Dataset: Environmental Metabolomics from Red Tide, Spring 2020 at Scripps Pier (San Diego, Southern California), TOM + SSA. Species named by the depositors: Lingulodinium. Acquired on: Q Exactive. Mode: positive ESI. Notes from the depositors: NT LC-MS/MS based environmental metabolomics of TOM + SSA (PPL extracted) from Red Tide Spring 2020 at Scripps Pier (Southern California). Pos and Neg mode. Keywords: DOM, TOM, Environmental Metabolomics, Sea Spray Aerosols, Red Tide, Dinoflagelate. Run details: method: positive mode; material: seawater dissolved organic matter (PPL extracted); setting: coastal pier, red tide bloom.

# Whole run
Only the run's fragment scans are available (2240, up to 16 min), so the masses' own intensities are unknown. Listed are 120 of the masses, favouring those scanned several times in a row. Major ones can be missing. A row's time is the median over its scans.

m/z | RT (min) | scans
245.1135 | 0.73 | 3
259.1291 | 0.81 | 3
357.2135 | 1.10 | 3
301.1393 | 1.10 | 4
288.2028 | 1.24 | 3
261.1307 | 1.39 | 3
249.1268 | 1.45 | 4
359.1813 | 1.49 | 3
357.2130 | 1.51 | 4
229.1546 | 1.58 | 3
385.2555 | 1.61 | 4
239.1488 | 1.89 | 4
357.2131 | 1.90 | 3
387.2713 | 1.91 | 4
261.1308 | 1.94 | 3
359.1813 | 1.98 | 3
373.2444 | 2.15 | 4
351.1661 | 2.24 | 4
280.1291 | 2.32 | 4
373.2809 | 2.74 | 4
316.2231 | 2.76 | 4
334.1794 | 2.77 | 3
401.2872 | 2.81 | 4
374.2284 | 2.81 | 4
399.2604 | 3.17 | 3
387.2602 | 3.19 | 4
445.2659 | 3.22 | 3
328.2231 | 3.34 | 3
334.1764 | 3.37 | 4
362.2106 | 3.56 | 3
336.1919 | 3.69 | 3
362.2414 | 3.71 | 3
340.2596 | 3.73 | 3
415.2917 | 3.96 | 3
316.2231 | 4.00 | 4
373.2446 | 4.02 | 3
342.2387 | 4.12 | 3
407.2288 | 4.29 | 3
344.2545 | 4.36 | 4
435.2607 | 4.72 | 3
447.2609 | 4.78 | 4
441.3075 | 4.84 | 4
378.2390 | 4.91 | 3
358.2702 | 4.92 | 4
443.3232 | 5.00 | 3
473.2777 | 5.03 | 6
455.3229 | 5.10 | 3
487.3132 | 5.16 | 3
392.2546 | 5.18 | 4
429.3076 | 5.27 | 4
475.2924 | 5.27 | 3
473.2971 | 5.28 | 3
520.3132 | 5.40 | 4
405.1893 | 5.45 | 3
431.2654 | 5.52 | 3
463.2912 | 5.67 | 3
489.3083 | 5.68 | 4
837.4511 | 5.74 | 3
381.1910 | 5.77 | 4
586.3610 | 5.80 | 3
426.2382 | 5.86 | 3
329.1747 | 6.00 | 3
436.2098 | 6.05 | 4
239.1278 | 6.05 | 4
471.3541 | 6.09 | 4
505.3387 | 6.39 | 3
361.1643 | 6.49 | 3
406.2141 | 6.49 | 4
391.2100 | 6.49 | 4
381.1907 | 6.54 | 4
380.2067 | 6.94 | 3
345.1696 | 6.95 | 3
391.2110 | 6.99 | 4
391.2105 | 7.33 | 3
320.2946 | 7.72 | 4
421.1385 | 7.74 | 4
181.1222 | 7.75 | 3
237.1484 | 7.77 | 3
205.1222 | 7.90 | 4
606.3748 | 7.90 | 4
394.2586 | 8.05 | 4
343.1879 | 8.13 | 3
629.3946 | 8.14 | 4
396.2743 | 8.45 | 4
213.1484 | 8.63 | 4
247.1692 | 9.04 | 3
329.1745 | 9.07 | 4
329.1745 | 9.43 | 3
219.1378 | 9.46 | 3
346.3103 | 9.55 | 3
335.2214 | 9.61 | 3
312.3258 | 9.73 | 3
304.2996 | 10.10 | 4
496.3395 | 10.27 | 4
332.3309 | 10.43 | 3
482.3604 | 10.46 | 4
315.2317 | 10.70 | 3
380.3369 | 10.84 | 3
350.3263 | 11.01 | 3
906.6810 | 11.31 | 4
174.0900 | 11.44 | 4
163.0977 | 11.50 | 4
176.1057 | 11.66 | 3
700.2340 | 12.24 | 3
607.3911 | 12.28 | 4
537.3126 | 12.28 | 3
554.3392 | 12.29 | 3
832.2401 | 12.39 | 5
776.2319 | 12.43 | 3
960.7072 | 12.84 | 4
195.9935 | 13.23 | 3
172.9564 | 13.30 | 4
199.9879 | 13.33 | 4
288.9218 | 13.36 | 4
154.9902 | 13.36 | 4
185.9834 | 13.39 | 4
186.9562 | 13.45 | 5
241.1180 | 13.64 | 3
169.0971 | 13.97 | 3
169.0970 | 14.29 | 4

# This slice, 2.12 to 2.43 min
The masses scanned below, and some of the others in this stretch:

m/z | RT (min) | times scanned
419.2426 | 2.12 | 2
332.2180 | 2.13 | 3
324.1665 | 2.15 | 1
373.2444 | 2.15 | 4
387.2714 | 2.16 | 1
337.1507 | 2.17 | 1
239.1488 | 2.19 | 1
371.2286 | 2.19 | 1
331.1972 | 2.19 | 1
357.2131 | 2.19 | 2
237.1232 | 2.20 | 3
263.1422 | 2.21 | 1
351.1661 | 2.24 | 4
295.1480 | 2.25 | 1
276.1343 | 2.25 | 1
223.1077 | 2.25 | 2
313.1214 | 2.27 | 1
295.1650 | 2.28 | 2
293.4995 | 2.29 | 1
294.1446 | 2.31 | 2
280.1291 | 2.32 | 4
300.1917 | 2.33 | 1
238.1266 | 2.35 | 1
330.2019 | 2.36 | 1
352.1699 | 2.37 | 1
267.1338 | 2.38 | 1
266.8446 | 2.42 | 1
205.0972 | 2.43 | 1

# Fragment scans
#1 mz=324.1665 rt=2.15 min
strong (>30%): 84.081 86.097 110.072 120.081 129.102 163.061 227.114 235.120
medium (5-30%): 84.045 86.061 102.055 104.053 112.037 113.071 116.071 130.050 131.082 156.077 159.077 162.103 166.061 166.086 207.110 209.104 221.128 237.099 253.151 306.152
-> C14H22N5O4+; most likely C14H21N5O4 as [M+H]+. No structure assigned. Estimated probability 0.83.
Peak assignments: 84.045: C4H6NO+; 84.081: C5H10N+; 86.061: C4H8NO+; 86.097: C5H12N+; 102.055: C4H8NO2+; 110.072: C5H8N3+; 113.071: C5H9N2O+; 116.071: C5H10NO2+; 130.050: C5H8NO3+; 131.082: C5H11N2O2+; 156.077: C6H10N3O2+; 159.077: C6H11N2O3+; 162.103: C9H12N3+; 163.061: C7H7N4O+; 166.061: C7H8N3O2+; 166.086: C9H12NO2+; 209.104: C9H13N4O2+; 221.128: C12H17N2O2+; 227.114: C9H15N4O3+ (C5H7NO lost); 235.120: C11H15N4O2+ (C3H7NO2 lost); 237.099: C10H13N4O3+ (C4H9NO lost)
Chance of each structure for C14H21N5O4 [M+H]+: CC(NC(=O)C(Cc1cnc[nH]1)NC(=O)C1CCCN1)C(=O)O (38%); CC(NC(=O)C1CCCN1C(=O)C(N)Cc1cnc[nH]1)C(=O)O (4%); other (58%)

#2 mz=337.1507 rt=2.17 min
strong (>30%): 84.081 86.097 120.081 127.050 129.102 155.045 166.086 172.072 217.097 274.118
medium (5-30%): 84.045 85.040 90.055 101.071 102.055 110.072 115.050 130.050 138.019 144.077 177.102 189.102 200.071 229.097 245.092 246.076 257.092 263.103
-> [M+H]+ of C15H20N4O5; a weak lead is Gly-Asn-Phe, NCC(=O)NC(CC(N)=O)C(=O)NC(Cc1ccccc1)C(=O)O or something close to it. Estimated probability 0.66. Likely class: Carboxylic acids and derivatives.
Peak assignments: 84.045: C4H6NO+; 84.081: C5H10N+; 85.040: C3H5N2O+; 86.097: C5H12N+; 90.055: C3H8NO2+; 101.071: C4H9N2O+; 102.055: C4H8NO2+; 110.072: C5H8N3+; 115.050: C4H7N2O2+; 127.050: C5H7N2O2+; 130.050: C5H8NO3+; 138.019: C6H4NO3+; 144.077: C5H10N3O2+; 155.045: C6H7N2O3+; 166.086: C9H12NO2+; 172.072: C6H10N3O3+; 177.102: C10H13N2O+; 189.102: C11H13N2O+; 200.071: C12H10NO2+; 217.097: C12H13N2O2+; 229.097: C13H13N2O2+; 245.092: C13H13N2O3+ (C2H8N2O2 lost); 246.076: C13H12NO4+ (C2H9N3O lost); 257.092: C14H13N2O3+; 263.103: C13H15N2O4+ (C2H6N2O lost); 274.118: C14H16N3O3+ (CH5NO2 lost)

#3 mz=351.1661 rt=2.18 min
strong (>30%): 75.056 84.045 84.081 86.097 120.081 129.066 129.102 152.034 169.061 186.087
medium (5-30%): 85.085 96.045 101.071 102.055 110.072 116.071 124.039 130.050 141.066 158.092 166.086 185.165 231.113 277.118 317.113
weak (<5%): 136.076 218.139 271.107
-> [M+H]+ of C16H22N4O5; probably Gly-Gln-Phe, NCC(=O)NC(CCC(N)=O)C(=O)NC(Cc1ccccc1)C(=O)O or a near isomer. Estimated probability 0.75. Likely class: Carboxylic acids and derivatives.
Peak assignments: 75.056: C2H7N2O+; 84.045: C4H6NO+; 84.081: C5H10N+; 86.097: C5H12N+; 96.045: C5H6NO+; 101.071: C4H9N2O+; 102.055: C4H8NO2+; 110.072: C5H8N3+; 116.071: C5H10NO2+; 124.039: C6H6NO2+; 129.066: C5H9N2O2+; 130.050: C5H8NO3+; 136.076: C8H10NO+; 141.066: C6H9N2O2+; 152.034: C7H6NO3+; 158.092: C6H12N3O2+; 166.086: C9H12NO2+; 169.061: C7H9N2O3+; 186.087: C7H12N3O3+; 218.139: C10H20NO4+; 231.113: C13H15N2O2+; 271.107: C15H15N2O3+; 277.118: C14H17N2O4+ (C2H6N2O lost)

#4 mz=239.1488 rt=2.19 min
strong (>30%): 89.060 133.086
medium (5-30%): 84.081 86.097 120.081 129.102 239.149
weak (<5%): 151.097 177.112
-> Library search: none. Formula: undetermined. Small ions: 133.086 C6H13O3+, 89.060 C4H9O2+, 86.097 C5H12N+, 84.081 C5H10N+. Often a marker: 133.086 (polyethylene glycol unit), 89.060 (polyethylene glycol unit), 84.081 (lysine or pipecolate immonium); isomers are possible.

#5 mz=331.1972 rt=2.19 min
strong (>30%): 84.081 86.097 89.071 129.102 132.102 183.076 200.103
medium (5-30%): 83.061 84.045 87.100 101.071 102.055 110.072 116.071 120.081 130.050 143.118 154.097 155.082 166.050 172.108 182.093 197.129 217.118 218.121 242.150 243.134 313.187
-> C14H27N4O5+; most likely C14H26N4O5 as [M+H]+. No structure assigned. Estimated probability 0.97.
Peak assignments: 83.061: C4H7N2+; 84.045: C4H6NO+; 84.081: C5H10N+; 86.097: C5H12N+; 89.071: C3H9N2O+; 101.071: C4H9N2O+; 102.055: C4H8NO2+; 110.072: C5H8N3+; 116.071: C5H10NO2+; 130.050: C5H8NO3+; 132.102: C6H14NO2+; 143.118: C7H15N2O+; 154.097: C7H12N3O+; 155.082: C7H11N2O2+; 166.050: C8H8NO3+; 172.108: C7H14N3O2+; 182.093: C8H12N3O2+; 183.076: C8H11N2O3+; 197.129: C10H17N2O2+; 200.103: C8H14N3O3+; 217.118: C9H17N2O4+; 242.150: C11H20N3O3+ (C3H7NO2 lost); 243.134: C11H19N2O4+ (C3H8N2O lost); 313.187: C14H25N4O4+ (H2O lost)

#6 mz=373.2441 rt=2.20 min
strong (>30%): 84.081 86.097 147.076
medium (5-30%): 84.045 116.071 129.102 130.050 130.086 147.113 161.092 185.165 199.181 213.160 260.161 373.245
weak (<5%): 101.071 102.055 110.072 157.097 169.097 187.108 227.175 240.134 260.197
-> C17H33N4O5+; most likely C17H32N4O5 as [M+H]+. No structure assigned. Estimated probability 0.98.
Peak assignments: 84.045: C4H6NO+; 84.081: C5H10N+; 86.097: C5H12N+; 116.071: C5H10NO2+; 130.050: C5H8NO3+; 130.086: C6H12NO2+; 147.076: C5H11N2O3+; 147.113: C6H15N2O2+; 161.092: C6H13N2O3+; 169.097: C8H13N2O2+; 185.165: C10H21N2O+; 187.108: C8H15N2O3+; 199.181: C11H23N2O+; 213.160: C11H21N2O2+; 227.175: C12H23N2O2+; 260.161: C11H22N3O4+; 373.245: C17H33N4O5+ precursor

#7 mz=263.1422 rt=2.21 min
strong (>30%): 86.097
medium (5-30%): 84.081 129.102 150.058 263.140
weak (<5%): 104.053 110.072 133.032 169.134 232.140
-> [M+H]+ of C11H22N2O3S; a weak lead is Leu-met, CSCCC(NC(=O)C(N)CC(C)C)C(=O)O or something close to it. Estimated probability 0.65. Likely class: Carboxylic acids and derivatives. This scan alone may not settle the call.
Peak assignments: 84.081: C5H10N+; 86.097: C5H12N+; 150.058: C5H12NO2S+; 263.140: C11H23N2O3S+ precursor
Chance of each structure for C11H22N2O3S [M+H]+: Leu-met, CSCCC(NC(=O)C(N)CC(C)C)C(=O)O (20%); H-Ile-Met-OH, CCC(C)C(N)C(=O)NC(CCSC)C(=O)O (6%); other (74%)

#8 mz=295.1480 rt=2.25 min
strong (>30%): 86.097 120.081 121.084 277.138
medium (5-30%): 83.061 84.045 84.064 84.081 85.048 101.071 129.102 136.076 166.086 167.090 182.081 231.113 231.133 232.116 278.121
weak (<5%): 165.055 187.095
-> [M+H]+ of C14H19N3O4; a weak lead is Gln-Phe, NC(=O)CCC(N)C(=O)NC(Cc1ccccc1)C(=O)O or something close to it. Estimated probability 0.63. Likely class: Carboxylic acids and derivatives. The selected precursor is its M+1 isotope peak.

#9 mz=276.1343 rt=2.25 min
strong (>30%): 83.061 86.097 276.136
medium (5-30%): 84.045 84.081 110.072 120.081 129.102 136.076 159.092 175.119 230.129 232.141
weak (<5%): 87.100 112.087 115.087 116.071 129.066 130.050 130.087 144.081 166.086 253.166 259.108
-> Composition C14H18N3O3+; not identified further. Estimated probability 0.90.
Peak assignments: 83.061: C4H7N2+; 84.045: C4H6NO+; 84.081: C5H10N+; 86.097: C5H12N+; 110.072: C5H8N3+; 112.087: C5H10N3+; 129.066: C5H9N2O2+; 136.076: C8H10NO+; 159.092: C10H11N2+; 230.129: C13H16N3O+ (CH2O2 lost); 276.136: C14H18N3O3+ precursor

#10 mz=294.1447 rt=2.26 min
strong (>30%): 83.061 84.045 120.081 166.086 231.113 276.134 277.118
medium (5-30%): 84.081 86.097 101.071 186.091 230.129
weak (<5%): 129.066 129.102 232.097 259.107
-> [M+H]+ of C14H19N3O4; a weak lead is Gln-Phe, NC(=O)CCC(N)C(=O)NC(Cc1ccccc1)C(=O)O or something close to it. Estimated probability 0.69. Likely class: Carboxylic acids and derivatives.
Peak assignments: 83.061: C4H7N2+; 84.045: C4H6NO+; 84.081: C5H10N+; 86.097: C5H12N+; 101.071: C4H9N2O+; 166.086: C9H12NO2+; 186.091: C12H12NO+; 230.129: C13H16N3O+ (CH2O2 + H2O lost); 231.113: C13H15N2O2+ (CH5NO2 lost); 259.107: C14H15N2O3+ (H2O + NH3 lost); 276.134: C14H18N3O3+ (H2O lost); 277.118: C14H17N2O4+ (NH3 lost)

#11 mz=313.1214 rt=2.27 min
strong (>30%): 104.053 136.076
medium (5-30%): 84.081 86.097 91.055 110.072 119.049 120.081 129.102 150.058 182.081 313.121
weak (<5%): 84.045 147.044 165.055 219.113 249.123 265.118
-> [M+H]+ of C14H20N2O4S; a weak lead is Tyr-Met, CSCCC(NC(=O)C(N)Cc1ccc(O)cc1)C(=O)O or something close to it. Estimated probability 0.64.
Peak assignments: 84.081: C5H10N+; 86.097: C5H12N+; 91.055: C7H7+; 104.053: C4H10NS+; 119.049: C8H7O+; 136.076: C8H10NO+; 150.058: C5H12NO2S+; 165.055: C9H9O3+; 182.081: C9H12NO3+; 313.121: C14H21N2O4S+ precursor

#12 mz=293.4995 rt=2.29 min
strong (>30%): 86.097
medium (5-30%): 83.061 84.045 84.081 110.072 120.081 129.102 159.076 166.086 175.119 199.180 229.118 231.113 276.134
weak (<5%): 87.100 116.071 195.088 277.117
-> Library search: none. Formula: undetermined. Small ions: 86.097 C5H12N+, 84.081 C5H10N+, 84.045 C4H6NO+, 83.061 C4H7N2+. Often a marker: 86.097 (leucine or isoleucine immonium), 84.081 (lysine or pipecolate immonium); isomers are possible.

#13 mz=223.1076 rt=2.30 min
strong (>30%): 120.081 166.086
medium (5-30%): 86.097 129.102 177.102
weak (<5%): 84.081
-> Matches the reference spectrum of Glycyl-L-phenylalanine. Formula C11H14N2O3, ion [M+H]+, structure NCC(=O)NC(Cc1ccccc1)C(=O)O. Compound class: Carboxylic acids and derivatives.
Peak assignments: 166.086: C9H12NO2+ (piece *NC(Cc1ccccc1)C(=O)O); 177.102: C10H13N2O+ (CH2O2 lost)

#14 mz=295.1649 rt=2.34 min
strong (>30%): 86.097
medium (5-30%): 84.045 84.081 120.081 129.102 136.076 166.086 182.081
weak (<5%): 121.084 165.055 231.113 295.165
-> [M+H]+ of C15H22N2O4; a weak lead is H-Leu-Tyr-OH, CC(C)CC(N)C(=O)NC(Cc1ccc(O)cc1)C(=O)O or something close to it. Estimated probability 0.55.
Peak assignments: 84.045: C4H6NO+; 84.081: C5H10N+; 86.097: C5H12N+; 136.076: C8H10NO+; 165.055: C9H9O3+; 166.086: C9H12NO2+; 182.081: C9H12NO3+; 295.165: C15H23N2O4+ precursor

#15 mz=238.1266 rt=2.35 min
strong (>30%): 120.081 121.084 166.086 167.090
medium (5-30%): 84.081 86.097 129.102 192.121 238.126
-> Composition C12H17N2O3+; not identified further. The selected precursor is its M+1 isotope peak.

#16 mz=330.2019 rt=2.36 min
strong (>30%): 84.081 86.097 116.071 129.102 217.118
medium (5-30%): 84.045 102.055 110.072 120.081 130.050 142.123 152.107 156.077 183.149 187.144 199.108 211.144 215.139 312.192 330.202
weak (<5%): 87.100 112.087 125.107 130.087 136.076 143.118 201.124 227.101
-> [M+H]+ of C15H27N3O5; a weak lead is Ile-Thr-Pro, CCC(C)C(N)C(=O)NC(C(=O)N1CCCC1C(=O)O)C(C)O or something close to it. Estimated probability 0.52. Likely class: Carboxylic acids and derivatives.
Peak assignments: 84.045: C4H6NO+; 84.081: C5H10N+; 86.097: C5H12N+; 102.055: C4H8NO2+; 110.072: C5H8N3+; 116.071: C5H10NO2+; 130.050: C5H8NO3+; 136.076: C8H10NO+; 142.123: C8H16NO+; 143.118: C7H15N2O+; 152.107: C9H14NO+; 156.077: C6H10N3O2+; 183.149: C10H19N2O+; 187.144: C9H19N2O2+; 199.108: C9H15N2O3+; 211.144: C11H19N2O2+; 215.139: C10H19N2O3+; 217.118: C9H17N2O4+; 312.192: C15H26N3O4+ (H2O lost); 330.202: C15H28N3O5+ precursor
Chance of each structure for C15H27N3O5 [M+H]+: Ile-Thr-Pro, CCC(C)C(N)C(=O)NC(C(=O)N1CCCC1C(=O)O)C(C)O (25%); Leu-Thr-Pro, CC(C)CC(N)C(=O)NC(C(=O)N1CCCC1C(=O)O)C(C)O (13%); other (62%)

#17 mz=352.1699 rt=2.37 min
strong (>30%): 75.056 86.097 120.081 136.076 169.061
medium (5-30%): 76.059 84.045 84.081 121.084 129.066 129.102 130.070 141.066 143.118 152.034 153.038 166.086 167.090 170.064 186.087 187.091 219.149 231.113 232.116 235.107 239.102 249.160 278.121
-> [M+H]+ of C16H22N4O5; a weak lead is Gly-Gln-Phe, NCC(=O)NC(CCC(N)=O)C(=O)NC(Cc1ccccc1)C(=O)O or something close to it. The selected precursor is its M+1 isotope peak. Estimated probability 0.56.

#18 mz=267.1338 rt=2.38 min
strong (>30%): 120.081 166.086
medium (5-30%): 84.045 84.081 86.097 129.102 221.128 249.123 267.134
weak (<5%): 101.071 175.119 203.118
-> [M+H]+ of C13H18N2O4; probably H-Thr-Phe-OH, CC(O)C(N)C(=O)NC(Cc1ccccc1)C(=O)O or a near isomer. Estimated probability 0.84. Likely class: Carboxylic acids and derivatives.
Peak assignments: 84.045: C4H6NO+; 84.081: C5H10N+; 86.097: C5H12N+; 166.086: C9H12NO2+; 203.118: C12H15N2O+ (CH2O2 + H2O lost); 221.128: C12H17N2O2+ (CH2O2 lost); 249.123: C13H17N2O3+ (H2O lost); 267.134: C13H19N2O4+ precursor

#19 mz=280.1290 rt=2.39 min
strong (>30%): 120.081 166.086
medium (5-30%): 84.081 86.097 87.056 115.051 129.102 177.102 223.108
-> [M+H]+ of C13H17N3O4; probably Gly-Gly-Phe, NCC(=O)NCC(=O)NC(Cc1ccccc1)C(=O)O or a near isomer. Estimated probability 0.73. Likely class: Carboxylic acids and derivatives.
Peak assignments: 84.081: C5H10N+; 86.097: C5H12N+; 87.056: C3H7N2O+; 115.051: C4H7N2O2+; 166.086: C9H12NO2+; 177.102: C10H13N2O+; 223.108: C11H15N2O3+ (C2H3NO lost)

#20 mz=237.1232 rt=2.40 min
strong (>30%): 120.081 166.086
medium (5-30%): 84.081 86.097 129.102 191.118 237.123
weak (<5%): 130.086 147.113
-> C12H17N2O3+; most likely C12H16N2O3 as [M+H]+. No structure assigned. Estimated probability 0.98. Likely class: Carboxylic acids and derivatives.
Peak assignments: 84.081: C5H10N+; 86.097: C5H12N+; 130.086: C6H12NO2+; 166.086: C9H12NO2+ (C3H5NO lost); 191.118: C11H15N2O+ (CH2O2 lost); 237.123: C12H17N2O3+ precursor
Chance of each structure for C12H16N2O3 [M+H]+: Ala-phe, CC(N)C(=O)NC(Cc1ccccc1)C(=O)O (30%); other (70%)

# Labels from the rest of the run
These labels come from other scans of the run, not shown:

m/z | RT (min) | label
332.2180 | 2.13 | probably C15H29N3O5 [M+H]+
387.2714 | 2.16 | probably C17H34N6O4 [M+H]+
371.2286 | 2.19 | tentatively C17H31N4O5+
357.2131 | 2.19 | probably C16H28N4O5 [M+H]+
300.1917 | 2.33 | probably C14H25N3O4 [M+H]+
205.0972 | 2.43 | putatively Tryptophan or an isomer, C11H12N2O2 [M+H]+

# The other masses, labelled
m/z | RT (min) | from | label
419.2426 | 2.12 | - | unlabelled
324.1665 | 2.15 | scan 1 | probably C14H21N5O4 [M+H]+
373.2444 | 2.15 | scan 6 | probably C17H32N4O5 [M+H]+
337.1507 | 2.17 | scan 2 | tentatively Gly-Asn-Phe or an isomer, C15H20N4O5 [M+H]+
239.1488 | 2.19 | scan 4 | unlabelled
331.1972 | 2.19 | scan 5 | probably C14H26N4O5 [M+H]+
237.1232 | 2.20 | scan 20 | probably C12H16N2O3 [M+H]+
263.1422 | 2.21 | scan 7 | tentatively Leu-met or an isomer, C11H22N2O3S [M+H]+
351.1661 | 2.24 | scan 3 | likely Gly-Gln-Phe or an isomer, C16H22N4O5 [M+H]+
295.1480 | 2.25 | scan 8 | perhaps an isotope peak of C14H20N3O4+
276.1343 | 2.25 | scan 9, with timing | probably [M+H-H2O]+ of the molecule that gives 294.1446 (tentatively Gln-Phe or an isomer)
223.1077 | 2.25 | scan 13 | putatively Glycyl-L-phenylalanine, C11H14N2O3 [M+H]+
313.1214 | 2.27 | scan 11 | tentatively Tyr-Met or an isomer, C14H20N2O4S [M+H]+
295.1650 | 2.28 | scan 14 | tentatively H-Leu-Tyr-OH or an isomer, C15H22N2O4 [M+H]+
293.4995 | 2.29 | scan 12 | unlabelled
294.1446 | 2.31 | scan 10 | tentatively Gln-Phe or an isomer, C14H19N3O4 [M+H]+
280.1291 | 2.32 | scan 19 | likely Gly-Gly-Phe or an isomer, C13H17N3O4 [M+H]+
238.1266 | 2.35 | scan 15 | perhaps an isotope peak of C12H17N2O3+
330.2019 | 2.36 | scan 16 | tentatively Ile-Thr-Pro or an isomer, C15H27N3O5 [M+H]+
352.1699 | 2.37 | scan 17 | perhaps an isotope peak of C16H23N4O5+
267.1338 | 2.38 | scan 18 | likely H-Thr-Phe-OH or an isomer, C13H18N2O4 [M+H]+
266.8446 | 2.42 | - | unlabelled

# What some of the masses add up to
- At 2.31 min, 2 masses probably come from one molecule, tentatively Gln-Phe or an isomer (C14H19N3O4): 294.1446 [M+H]+ and 276.1343 [M+H-H2O]+.